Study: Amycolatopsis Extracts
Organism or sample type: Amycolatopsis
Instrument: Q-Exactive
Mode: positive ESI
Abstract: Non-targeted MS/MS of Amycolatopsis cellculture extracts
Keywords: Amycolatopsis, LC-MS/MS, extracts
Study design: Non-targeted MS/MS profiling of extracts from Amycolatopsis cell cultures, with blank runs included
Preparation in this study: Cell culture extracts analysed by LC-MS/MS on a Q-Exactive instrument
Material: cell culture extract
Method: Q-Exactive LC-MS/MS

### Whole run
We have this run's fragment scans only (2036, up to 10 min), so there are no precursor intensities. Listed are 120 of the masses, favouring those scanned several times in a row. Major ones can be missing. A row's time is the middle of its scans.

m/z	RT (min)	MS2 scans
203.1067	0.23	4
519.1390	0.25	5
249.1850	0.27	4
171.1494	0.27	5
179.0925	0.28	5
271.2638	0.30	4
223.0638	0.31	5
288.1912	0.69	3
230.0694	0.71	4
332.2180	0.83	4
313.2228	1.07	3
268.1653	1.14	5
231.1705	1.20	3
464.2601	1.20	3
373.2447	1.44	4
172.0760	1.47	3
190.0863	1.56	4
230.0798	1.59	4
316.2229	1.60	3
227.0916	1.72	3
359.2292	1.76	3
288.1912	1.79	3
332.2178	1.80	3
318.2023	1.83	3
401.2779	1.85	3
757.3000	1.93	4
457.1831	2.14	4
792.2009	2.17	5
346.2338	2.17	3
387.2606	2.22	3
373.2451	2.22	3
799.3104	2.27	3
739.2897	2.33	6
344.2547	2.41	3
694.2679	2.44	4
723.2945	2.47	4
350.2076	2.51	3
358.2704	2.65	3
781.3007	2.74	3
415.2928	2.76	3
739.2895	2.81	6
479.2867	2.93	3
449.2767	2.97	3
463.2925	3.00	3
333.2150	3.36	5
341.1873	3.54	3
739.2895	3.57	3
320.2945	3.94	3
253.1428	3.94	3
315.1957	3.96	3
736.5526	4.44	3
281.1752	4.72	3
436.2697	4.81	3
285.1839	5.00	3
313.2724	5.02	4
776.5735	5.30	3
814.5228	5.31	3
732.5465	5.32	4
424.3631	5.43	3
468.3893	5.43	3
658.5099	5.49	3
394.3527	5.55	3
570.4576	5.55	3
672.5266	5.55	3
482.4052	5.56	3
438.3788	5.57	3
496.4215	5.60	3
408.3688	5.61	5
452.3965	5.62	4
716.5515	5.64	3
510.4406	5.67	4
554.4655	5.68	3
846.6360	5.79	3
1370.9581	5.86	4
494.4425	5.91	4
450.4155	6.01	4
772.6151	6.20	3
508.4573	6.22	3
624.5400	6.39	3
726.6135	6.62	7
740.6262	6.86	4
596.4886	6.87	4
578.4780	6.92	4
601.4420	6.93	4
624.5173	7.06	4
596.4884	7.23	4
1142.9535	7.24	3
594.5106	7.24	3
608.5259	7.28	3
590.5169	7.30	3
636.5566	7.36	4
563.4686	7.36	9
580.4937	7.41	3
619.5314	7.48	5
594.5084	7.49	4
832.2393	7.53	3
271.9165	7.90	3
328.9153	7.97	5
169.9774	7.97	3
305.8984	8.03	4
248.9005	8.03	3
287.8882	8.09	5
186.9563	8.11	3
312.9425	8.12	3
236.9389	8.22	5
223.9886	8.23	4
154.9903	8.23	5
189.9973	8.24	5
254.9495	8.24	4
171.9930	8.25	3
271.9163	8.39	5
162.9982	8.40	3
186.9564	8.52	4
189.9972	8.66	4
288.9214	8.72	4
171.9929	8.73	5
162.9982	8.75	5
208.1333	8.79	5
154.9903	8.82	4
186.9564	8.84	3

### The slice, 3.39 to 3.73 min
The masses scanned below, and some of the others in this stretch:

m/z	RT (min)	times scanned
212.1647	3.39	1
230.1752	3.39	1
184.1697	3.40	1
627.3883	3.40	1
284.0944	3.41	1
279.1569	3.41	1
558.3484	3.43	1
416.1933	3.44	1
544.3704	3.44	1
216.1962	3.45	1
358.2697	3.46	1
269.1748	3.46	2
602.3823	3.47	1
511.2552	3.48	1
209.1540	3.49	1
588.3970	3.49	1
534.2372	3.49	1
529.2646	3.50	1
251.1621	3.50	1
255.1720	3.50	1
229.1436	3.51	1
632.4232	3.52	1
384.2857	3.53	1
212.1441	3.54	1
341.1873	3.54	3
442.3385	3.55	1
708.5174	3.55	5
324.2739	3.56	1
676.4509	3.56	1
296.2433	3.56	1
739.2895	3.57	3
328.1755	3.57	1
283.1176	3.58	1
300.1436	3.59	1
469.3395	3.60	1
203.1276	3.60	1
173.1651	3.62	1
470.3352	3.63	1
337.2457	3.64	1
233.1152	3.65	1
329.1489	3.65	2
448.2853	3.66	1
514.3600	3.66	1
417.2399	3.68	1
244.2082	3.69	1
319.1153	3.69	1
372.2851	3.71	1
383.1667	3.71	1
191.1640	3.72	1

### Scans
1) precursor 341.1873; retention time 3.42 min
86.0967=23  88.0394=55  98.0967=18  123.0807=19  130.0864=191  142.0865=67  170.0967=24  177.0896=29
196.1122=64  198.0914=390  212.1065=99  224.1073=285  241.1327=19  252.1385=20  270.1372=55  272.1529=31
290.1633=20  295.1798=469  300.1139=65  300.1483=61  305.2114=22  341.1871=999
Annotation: Ion C20H25N2O3+, likely [M+H]+ of C20H24N2O3; structure open.
Peak assignments: 86.0967: C5H12N+; 88.0394: C3H6NO2+; 130.0864: C6H12NO2+; 142.0865: C7H12NO2+ (C13H13NO lost); 170.0967: C12H12N+ (C8H13NO3 lost); 196.1122: C14H14N+ (C6H11NO3 lost); 198.0914: C13H12NO+ (C7H13NO2 lost); 212.1065: C14H14NO+ (C6H11NO2 lost); 224.1073: C15H14NO+ (C5H11NO2 lost); 241.1327: C15H17N2O+ (C5H8O2 lost); 252.1385: C17H18NO+ (C3H7NO2 lost); 270.1372: C16H18N2O2+•; 295.1798: C19H23N2O+ (CH2O2 lost); 300.1483: C17H20N2O3+•; 341.1871: C20H25N2O3+ (precursor)

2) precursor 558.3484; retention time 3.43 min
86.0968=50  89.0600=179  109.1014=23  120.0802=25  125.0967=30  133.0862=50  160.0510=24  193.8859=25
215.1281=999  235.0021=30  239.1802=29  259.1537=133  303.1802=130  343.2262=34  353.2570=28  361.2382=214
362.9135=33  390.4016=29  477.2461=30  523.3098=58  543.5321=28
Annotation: Ion C25H52NO12+, likely [M+NH4]+ of C25H48O12; structure open.
Peak assignments: 89.0600: C4H9O2+; 133.0862: C6H13O3+; 215.1281: C11H19O4+; 259.1537: C13H23O5+; 303.1802: C15H27O6+; 523.3098: C25H47O11+ (H2O + NH3 lost)
Structure candidates for C25H48O12 [M+NH4]+, most likely first: O=C(O)CCCCCCCC(=O)OCCOCCOCCOCCOCCOCCOCCOCCO (in silico), p=13%; O=C(CCCCCCCC(=O)OCCOCCOCCOCCO)OCCOCCOCCOCCO (in silico), p=9%; none of these, p=78%

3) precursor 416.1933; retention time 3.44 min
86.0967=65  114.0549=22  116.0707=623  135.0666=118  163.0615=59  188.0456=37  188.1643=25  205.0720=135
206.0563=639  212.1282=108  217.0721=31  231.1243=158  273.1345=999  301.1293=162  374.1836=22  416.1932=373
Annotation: Ion C20H26N5O5+, likely [M+H]+ of C20H25N5O5; structure open. Class: Carboxylic acids and derivatives.
Peak assignments: 86.0967: C5H12N+; 116.0707: C5H10NO2+; 135.0666: C6H7N4+; 163.0615: C7H7N4O+; 205.0720: C9H9N4O2+; 206.0563: C9H8N3O3+; 212.1282: C11H18NO3+; 231.1243: C12H15N4O+ (C8H11NO4 lost); 273.1345: C14H17N4O2+ (C6H9NO3 lost); 301.1293: C15H17N4O3+ (C5H9NO2 lost); 416.1932: C20H26N5O5+ (precursor)

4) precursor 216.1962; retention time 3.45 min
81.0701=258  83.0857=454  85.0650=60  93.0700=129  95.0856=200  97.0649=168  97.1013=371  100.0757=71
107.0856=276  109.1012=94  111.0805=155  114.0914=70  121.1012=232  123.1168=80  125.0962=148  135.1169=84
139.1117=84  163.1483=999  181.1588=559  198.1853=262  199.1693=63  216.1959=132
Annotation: The ion is C12H26NO2+.
Peak assignments: 81.0701: C6H9+; 83.0857: C6H11+ (C6H15NO2 lost); 85.0650: C5H9O+ (C7H17NO lost); 93.0700: C7H9+; 95.0856: C7H11+; 97.0649: C6H9O+; 97.1013: C7H13+ (C5H13NO2 lost); 100.0757: C5H10NO+ (C7H16O lost); 107.0856: C8H11+; 109.1012: C8H13+; 111.0805: C7H11O+; 114.0914: C6H12NO+ (C6H14O lost); 121.1012: C9H13+; 123.1168: C9H15+; 135.1169: C10H15+; 139.1117: C9H15O+; 163.1483: C12H19+ (2 H2O + NH3 lost); 181.1588: C12H21O+ (H2O + NH3 lost); 198.1853: C12H24NO+ (H2O lost); 199.1693: C12H23O2+ (NH3 lost); 216.1959: C12H26NO2+ (precursor)

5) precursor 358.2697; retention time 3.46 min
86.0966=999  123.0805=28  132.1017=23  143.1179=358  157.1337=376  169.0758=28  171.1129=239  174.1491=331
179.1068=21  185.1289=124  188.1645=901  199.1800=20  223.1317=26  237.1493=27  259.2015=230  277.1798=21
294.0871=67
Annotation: Ion C18H36N3O4+, likely [M+H]+ of C18H35N3O4; structure open. Class: Polypeptides.
Peak assignments: 86.0966: C5H12N+; 143.1179: C7H15N2O+; 157.1337: C8H17N2O+; 171.1129: C8H15N2O2+ (C10H21NO2 lost); 174.1491: C9H20NO2+ (C9H16N2O2 lost); 185.1289: C9H17N2O2+ (C9H19NO2 lost); 188.1645: C10H22NO2+ (C8H14N2O2 lost); 259.2015: C13H27N2O3+ (C5H9NO lost)

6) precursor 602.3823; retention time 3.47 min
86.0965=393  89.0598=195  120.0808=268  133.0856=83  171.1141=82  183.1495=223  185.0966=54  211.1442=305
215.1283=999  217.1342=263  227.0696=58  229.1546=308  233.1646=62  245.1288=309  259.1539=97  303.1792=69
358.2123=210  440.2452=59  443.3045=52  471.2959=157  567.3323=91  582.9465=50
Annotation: By mass alone: 120.0808 C8H10N+, 89.0598 C4H9O2+, 86.0965 C5H12N+. Commonly read as 120.0808 (phenylalanine immonium), 89.0598 (polyethylene glycol unit), 86.0965 (leucine or isoleucine immonium), though other structures fit.

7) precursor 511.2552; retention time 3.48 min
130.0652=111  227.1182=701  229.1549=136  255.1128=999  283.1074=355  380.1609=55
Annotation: Ion C27H35N4O6+, likely [M+H]+ of C27H34N4O6; structure open.
Peak assignments: 130.0652: C9H8N+; 227.1182: C14H15N2O+; 229.1549: C11H21N2O3+; 255.1128: C15H15N2O2+; 283.1074: C16H15N2O3+; 380.1609: C21H22N3O4+ (C6H13NO2 lost)

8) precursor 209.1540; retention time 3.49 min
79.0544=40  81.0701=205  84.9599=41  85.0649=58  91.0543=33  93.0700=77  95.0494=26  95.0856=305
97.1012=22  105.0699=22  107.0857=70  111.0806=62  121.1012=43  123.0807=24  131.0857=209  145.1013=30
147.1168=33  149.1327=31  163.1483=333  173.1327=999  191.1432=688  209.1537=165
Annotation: The ion is C13H21O2+.
Peak assignments: 81.0701: C6H9+ (C7H12O2 lost); 85.0649: C5H9O+ (C8H12O lost); 93.0700: C7H9+ (C6H12O2 lost); 95.0856: C7H11+ (C6H10O2 lost); 107.0857: C8H11+ (C5H10O2 lost); 111.0806: C7H11O+ (C6H10O lost); 121.1012: C9H13+ (C4H8O2 lost); 131.0857: C10H11+; 163.1483: C12H19+ (CH2O2 lost); 173.1327: C13H17+ (2 H2O lost); 191.1432: C13H19O+ (H2O lost); 209.1537: C13H21O2+ (precursor)

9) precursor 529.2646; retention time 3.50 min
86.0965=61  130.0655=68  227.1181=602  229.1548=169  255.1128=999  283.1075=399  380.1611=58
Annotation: Best ion formula, uncertain: C27H37N4O7+. This ion alone may not settle the call.
Peak assignments: 86.0965: C5H12N+; 130.0655: C9H8N+; 227.1181: C14H15N2O+; 229.1548: C11H21N2O3+; 255.1128: C15H15N2O2+; 283.1075: C16H15N2O3+; 380.1611: C21H22N3O4+ (C6H15NO3 lost)

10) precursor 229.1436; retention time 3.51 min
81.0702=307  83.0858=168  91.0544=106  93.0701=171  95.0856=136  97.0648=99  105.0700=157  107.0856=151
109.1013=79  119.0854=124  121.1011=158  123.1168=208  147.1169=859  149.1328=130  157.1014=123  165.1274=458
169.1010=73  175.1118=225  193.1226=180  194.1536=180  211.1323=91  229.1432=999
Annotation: Level 3: C12H20O4 | [M+H]+ | FA 12:2;O2 or isomer. The places of the oxygens and of any double bond are not determined. Belongs to fatty acid.
Peak assignments: 81.0702: C6H9+ (C6H12O4 lost); 83.0858: C6H11+ (C6H10O4 lost); 91.0544: C7H7+; 93.0701: C7H9+ (C5H12O4 lost); 95.0856: C7H11+ (C5H10O4 lost); 97.0648: C6H9O+ (C6H12O3 lost); 105.0700: C8H9+; 107.0856: C8H11+ (C4H10O4 lost); 109.1013: C8H13+ (C4H8O4 lost); 119.0854: C9H11+; 121.1011: C9H13+ (C3H8O4 lost); 123.1168: C9H15+ (C3H6O4 lost); 147.1169: C11H15+; 157.1014: C12H13+; 165.1274: C11H17O+ (CH2O2 + H2O lost); 175.1118: C12H15O+ (3 H2O lost); 193.1226: C12H17O2+ (2 H2O lost); 229.1432: C12H21O4+ (precursor)

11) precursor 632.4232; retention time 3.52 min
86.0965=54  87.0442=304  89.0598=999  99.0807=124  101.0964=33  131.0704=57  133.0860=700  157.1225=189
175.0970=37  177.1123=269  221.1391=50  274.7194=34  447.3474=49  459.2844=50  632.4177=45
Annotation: Ion C29H62NO13+, likely [M+NH4]+ of C29H58O13; structure open.
Peak assignments: 87.0442: C4H7O2+; 89.0598: C4H9O2+; 99.0807: C6H11O+; 131.0704: C6H11O3+; 133.0860: C6H13O3+; 157.1225: C9H17O2+; 177.1123: C8H17O4+; 221.1391: C10H21O5+; 632.4177: C29H62NO13+ (precursor)
Structure candidates for C29H58O13 [M+NH4]+, most likely first: C=CCOCCOCCOCCOCCOCCOCCOCCOCCOCCOCCOCCOCCOCC, p=23%; none of these, p=77%

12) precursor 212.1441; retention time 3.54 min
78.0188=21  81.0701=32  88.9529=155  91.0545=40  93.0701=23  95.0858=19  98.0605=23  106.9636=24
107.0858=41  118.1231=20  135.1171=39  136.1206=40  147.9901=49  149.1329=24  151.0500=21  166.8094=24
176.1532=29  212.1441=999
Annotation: By mass alone: 118.1231 C6H16NO+, 107.0858 C8H11+, 93.0701 C7H9+, 91.0545 C7H7+, 81.0701 C6H9+. Commonly read as 91.0545 (benzyl or tropylium), though other structures fit.

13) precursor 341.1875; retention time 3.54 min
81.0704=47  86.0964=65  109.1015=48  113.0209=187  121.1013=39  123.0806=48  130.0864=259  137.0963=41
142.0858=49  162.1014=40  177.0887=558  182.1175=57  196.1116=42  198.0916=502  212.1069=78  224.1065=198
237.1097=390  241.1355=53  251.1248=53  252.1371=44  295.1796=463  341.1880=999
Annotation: Ion C20H25N2O3+, likely [M+H]+ of C20H24N2O3; structure open. A better scan would help confirm this.
Peak assignments: 81.0704: C6H9+; 86.0964: C5H12N+; 109.1015: C8H13+; 121.1013: C9H13+; 123.0806: C8H11O+; 130.0864: C6H12NO2+; 137.0963: C9H13O+; 142.0858: C7H12NO2+ (C13H13NO lost); 182.1175: C10H16NO2+ (C10H9NO lost); 196.1116: C14H14N+ (C6H11NO3 lost); 198.0916: C13H12NO+ (C7H13NO2 lost); 212.1069: C14H14NO+ (C6H11NO2 lost); 224.1065: C15H14NO+ (C5H11NO2 lost); 295.1796: C19H23N2O+ (CH2O2 lost); 341.1880: C20H25N2O3+ (precursor)

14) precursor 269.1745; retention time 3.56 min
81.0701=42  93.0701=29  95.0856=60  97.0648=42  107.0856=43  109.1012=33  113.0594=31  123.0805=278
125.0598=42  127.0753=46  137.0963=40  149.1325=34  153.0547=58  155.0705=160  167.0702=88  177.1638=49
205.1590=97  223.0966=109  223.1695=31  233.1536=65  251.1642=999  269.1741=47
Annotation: The ion is C15H25O4+.
Peak assignments: 81.0701: C6H9+ (C9H16O4 lost); 95.0856: C7H11+ (C8H14O4 lost); 97.0648: C6H9O+ (C9H16O3 lost); 107.0856: C8H11+ (C7H14O4 lost); 123.0805: C8H11O+ (C7H14O3 lost); 125.0598: C7H9O2+ (C8H16O2 lost); 127.0753: C7H11O2+ (C8H14O2 lost); 153.0547: C8H9O3+ (C7H16O lost); 155.0705: C8H11O3+ (C7H14O lost); 167.0702: C9H11O3+ (C6H14O lost); 177.1638: C13H21+ (C2H4O4 lost); 205.1590: C14H21O+ (CH2O2 + H2O lost); 233.1536: C15H21O2+ (2 H2O lost); 251.1642: C15H23O3+ (H2O lost); 269.1741: C15H25O4+ (precursor)

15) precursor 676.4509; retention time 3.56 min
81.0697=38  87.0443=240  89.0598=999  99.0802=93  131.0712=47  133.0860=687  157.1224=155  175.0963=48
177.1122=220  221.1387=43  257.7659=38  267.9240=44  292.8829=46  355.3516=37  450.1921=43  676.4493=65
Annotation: By mass alone: 157.1224 C9H17O2+, 89.0598 C4H9O2+, 87.0443 C4H7O2+. Commonly read as 89.0598 (polyethylene glycol unit), though other structures fit.

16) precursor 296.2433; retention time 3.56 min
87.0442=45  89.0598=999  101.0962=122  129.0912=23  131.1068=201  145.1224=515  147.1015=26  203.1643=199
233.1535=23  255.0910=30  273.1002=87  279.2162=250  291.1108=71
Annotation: Ion C14H34NO5+, likely [M+NH4]+ of C14H30O5; structure open. Class: Organooxygen compounds.
Peak assignments: 87.0442: C4H7O2+; 89.0598: C4H9O2+; 101.0962: C6H13O+; 131.1068: C7H15O2+; 145.1224: C8H17O2+; 203.1643: C11H23O3+; 279.2162: C14H31O5+ (NH3 lost)

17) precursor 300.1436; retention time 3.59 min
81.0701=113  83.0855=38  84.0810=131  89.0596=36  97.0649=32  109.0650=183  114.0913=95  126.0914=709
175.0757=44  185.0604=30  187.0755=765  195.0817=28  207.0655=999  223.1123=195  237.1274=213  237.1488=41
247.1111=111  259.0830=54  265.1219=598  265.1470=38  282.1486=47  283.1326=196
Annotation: Best ion formula, uncertain: C14H22NO6+.
Peak assignments: 81.0701: C6H9+; 84.0810: C5H10N+; 109.0650: C7H9O+ (C7H13NO5 lost); 114.0913: C6H12NO+ (C8H10O5 lost); 126.0914: C7H12NO+ (C7H10O5 lost); 175.0757: C11H11O2+; 187.0755: C12H11O2+; 207.0655: C11H11O4+
Structure candidates for C14H18O6 [M+NH4]+, most likely first: Bis(2-methoxyethyl) phthalate, COCCOC(=O)c1ccccc1C(=O)OCCOC, p=10%; none of these, p=90%

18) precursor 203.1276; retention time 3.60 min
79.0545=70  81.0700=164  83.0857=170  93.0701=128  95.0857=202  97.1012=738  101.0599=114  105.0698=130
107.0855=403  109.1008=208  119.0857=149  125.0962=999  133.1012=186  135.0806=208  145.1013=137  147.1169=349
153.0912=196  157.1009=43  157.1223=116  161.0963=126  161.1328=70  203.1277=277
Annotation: Ion C10H19O4+, likely [M+H]+ of C10H18O4; structure open.
Peak assignments: 79.0545: C6H7+; 81.0700: C6H9+ (C4H10O4 lost); 83.0857: C6H11+ (C4H8O4 lost); 93.0701: C7H9+; 95.0857: C7H11+ (C3H8O4 lost); 97.1012: C7H13+ (C3H6O4 lost); 101.0599: C5H9O2+ (C5H10O2 lost); 105.0698: C8H9+; 107.0855: C8H11+; 109.1008: C8H13+ (C2H6O4 lost); 119.0857: C9H11+; 125.0962: C8H13O+ (C2H6O3 lost); 135.0806: C9H11O+; 153.0912: C9H13O2+; 157.1223: C9H17O2+ (CH2O2 lost); 203.1277: C10H19O4+ (precursor)
Structure candidates for C10H18O4 [M+H]+, most likely first: COC(=O)CCCCCCCC(=O)O, p=30%; Sebacic acid, O=C(O)CCCCCCCCC(=O)O, p=15%; none of these, p=55%

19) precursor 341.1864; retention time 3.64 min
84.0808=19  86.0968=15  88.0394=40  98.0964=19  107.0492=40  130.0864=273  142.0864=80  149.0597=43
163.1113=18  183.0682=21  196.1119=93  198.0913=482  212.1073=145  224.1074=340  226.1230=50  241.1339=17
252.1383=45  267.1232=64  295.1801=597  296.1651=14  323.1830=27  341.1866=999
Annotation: Ion C20H25N2O3+, likely [M+H]+ of C20H24N2O3; structure open.
Peak assignments: 88.0394: C3H6NO2+; 107.0492: C7H7O+; 130.0864: C6H12NO2+; 142.0864: C7H12NO2+ (C13H13NO lost); 149.0597: C9H9O2+ (C11H16N2O lost); 196.1119: C14H14N+ (C6H11NO3 lost); 198.0913: C13H12NO+ (C7H13NO2 lost); 212.1073: C14H14NO+ (C6H11NO2 lost); 224.1074: C15H14NO+ (C5H11NO2 lost); 226.1230: C15H16NO+ (C5H9NO2 lost); 252.1383: C17H18NO+ (C3H7NO2 lost); 295.1801: C19H23N2O+ (CH2O2 lost); 341.1866: C20H25N2O3+ (precursor)

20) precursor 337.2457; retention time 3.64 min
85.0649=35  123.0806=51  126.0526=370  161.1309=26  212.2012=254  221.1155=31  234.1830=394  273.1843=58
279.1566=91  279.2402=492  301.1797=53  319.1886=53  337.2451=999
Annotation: [M+Na]+ of C17H34N2O3, probably 2-[3-(decanoylamino)propyl-dimethylazaniumyl]acetate, CCCCCCCCCC(=O)NCCC[N+](C)(C)CC(=O)[O-].
Peak assignments: 85.0649: C5H9O+; 123.0806: C8H11O+; 126.0526: C4H9NNaO2+; 212.2012: C13H26NO+ (C4H8NNaO2 lost); 221.1155: C11H18NaO3+ (C6H16N2 lost); 234.1830: C13H25NNaO+ (C4H9NO2 lost); 279.2402: C15H32N2NaO+ (C2H2O2 lost); 337.2451: C17H34N2NaO3+ (precursor)
Structure candidates for C17H34N2O3 [M+Na]+, most likely first: 2-[3-(decanoylamino)propyl-dimethylazaniumyl]acetate, CCCCCCCCCC(=O)NCCC[N+](C)(C)CC(=O)[O-], p=71%; none of these, p=29%

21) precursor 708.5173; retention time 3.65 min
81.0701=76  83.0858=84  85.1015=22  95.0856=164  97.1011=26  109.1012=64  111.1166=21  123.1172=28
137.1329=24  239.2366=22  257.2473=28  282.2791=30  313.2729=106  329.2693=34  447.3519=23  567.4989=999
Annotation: The ion is C37H75NO9P+. Class: Glycerophospholipids.
Peak assignments: 81.0701: C6H9+; 83.0858: C6H11+; 95.0856: C7H11+; 109.1012: C8H13+; 313.2729: C19H37O3+; 567.4989: C35H67O5+ (C2H8NO4P lost)

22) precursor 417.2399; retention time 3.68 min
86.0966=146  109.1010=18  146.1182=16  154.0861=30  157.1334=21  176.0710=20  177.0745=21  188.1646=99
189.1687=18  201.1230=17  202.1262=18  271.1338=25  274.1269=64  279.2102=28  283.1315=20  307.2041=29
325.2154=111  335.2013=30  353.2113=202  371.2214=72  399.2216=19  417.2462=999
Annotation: By mass alone: 146.1182 C7H16NO2+, 109.1010 C8H13+, 86.0966 C5H12N+. Commonly read as 86.0966 (leucine or isoleucine immonium), though other structures fit.

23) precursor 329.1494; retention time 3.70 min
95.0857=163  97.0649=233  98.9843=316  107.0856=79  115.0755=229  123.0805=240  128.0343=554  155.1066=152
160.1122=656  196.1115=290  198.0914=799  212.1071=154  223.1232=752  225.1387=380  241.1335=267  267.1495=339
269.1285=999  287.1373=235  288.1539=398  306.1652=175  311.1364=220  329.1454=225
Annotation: Ion C18H21N2O4+, likely [M+H]+ of C18H20N2O4; structure open.
Peak assignments: 95.0857: C7H11+; 97.0649: C6H9O+; 107.0856: C8H11+; 115.0755: C6H11O2+; 123.0805: C8H11O+; 128.0343: C5H6NO3+; 155.1066: C9H15O2+ (C9H6N2O2 lost); 160.1122: C11H14N+ (C7H7NO4 lost); 196.1115: C14H14N+ (C4H7NO4 lost); 198.0914: C13H12NO+ (C5H9NO3 lost); 212.1071: C14H14NO+ (C4H7NO3 lost); 223.1232: C15H15N2+ (C3H6O4 lost); 225.1387: C15H17N2+ (C3H4O4 lost); 241.1335: C15H17N2O+ (C3H4O3 lost); 267.1495: C17H19N2O+ (CH2O3 lost); 269.1285: C16H17N2O2+ (C2H4O2 lost)

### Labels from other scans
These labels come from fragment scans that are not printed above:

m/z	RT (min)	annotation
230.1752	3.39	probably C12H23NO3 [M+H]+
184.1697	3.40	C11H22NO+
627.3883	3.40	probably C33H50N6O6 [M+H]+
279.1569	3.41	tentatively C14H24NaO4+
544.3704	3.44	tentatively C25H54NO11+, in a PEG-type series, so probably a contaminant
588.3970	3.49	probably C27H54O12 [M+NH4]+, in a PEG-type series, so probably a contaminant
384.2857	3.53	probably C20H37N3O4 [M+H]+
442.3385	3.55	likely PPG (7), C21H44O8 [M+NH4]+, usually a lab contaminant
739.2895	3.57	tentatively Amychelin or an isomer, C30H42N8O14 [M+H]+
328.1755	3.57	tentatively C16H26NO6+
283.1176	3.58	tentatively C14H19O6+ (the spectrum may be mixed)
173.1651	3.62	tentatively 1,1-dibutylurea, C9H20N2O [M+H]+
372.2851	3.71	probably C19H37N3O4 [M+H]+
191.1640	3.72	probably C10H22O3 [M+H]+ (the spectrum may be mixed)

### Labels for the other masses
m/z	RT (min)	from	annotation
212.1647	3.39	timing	probably [M+H-H2O]+ of the molecule that gives 230.1752 (C12H23NO3)
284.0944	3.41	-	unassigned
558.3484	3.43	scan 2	probably C25H48O12 [M+NH4]+
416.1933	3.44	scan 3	probably C20H25N5O5 [M+H]+
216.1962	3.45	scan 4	C12H26NO2+
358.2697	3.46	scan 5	probably C18H35N3O4 [M+H]+
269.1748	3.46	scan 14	C15H25O4+
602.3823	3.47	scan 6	unassigned
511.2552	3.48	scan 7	probably C27H34N4O6 [M+H]+
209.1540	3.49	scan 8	C13H21O2+
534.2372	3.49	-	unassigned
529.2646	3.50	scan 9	tentatively C27H37N4O7+
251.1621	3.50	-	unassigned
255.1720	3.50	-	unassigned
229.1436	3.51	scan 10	tentatively FA 12:2;O2 or an isomer, C12H20O4 [M+H]+
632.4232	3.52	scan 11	probably C29H58O13 [M+NH4]+, in a PEG-type series, so probably a contaminant
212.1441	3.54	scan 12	unassigned
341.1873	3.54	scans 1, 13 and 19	probably C20H24N2O3 [M+H]+
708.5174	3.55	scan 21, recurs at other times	C37H75NO9P+ (perhaps background, or a peak's tail)
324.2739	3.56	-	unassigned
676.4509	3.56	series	probably an ethoxylated polymer, one of a series with steps of C2H4O
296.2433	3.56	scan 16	probably C14H30O5 [M+NH4]+
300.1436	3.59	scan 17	tentatively C14H22NO6+
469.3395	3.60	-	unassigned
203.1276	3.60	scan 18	probably C10H18O4 [M+H]+
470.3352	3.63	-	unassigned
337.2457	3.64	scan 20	likely 2-[3-(decanoylamino)propyl-dimethylazaniumyl]acetate, C17H34N2O3 [M+Na]+, usually a lab contaminant
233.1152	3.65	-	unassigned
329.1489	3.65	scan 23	probably C18H20N2O4 [M+H]+
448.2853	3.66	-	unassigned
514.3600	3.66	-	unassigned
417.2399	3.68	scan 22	unassigned
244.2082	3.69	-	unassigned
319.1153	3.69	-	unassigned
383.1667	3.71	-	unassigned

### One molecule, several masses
- At 3.39 min, 2 masses probably come from one molecule, C12H23NO3: 230.1752 [M+H]+ and 212.1647 [M+H-H2O]+.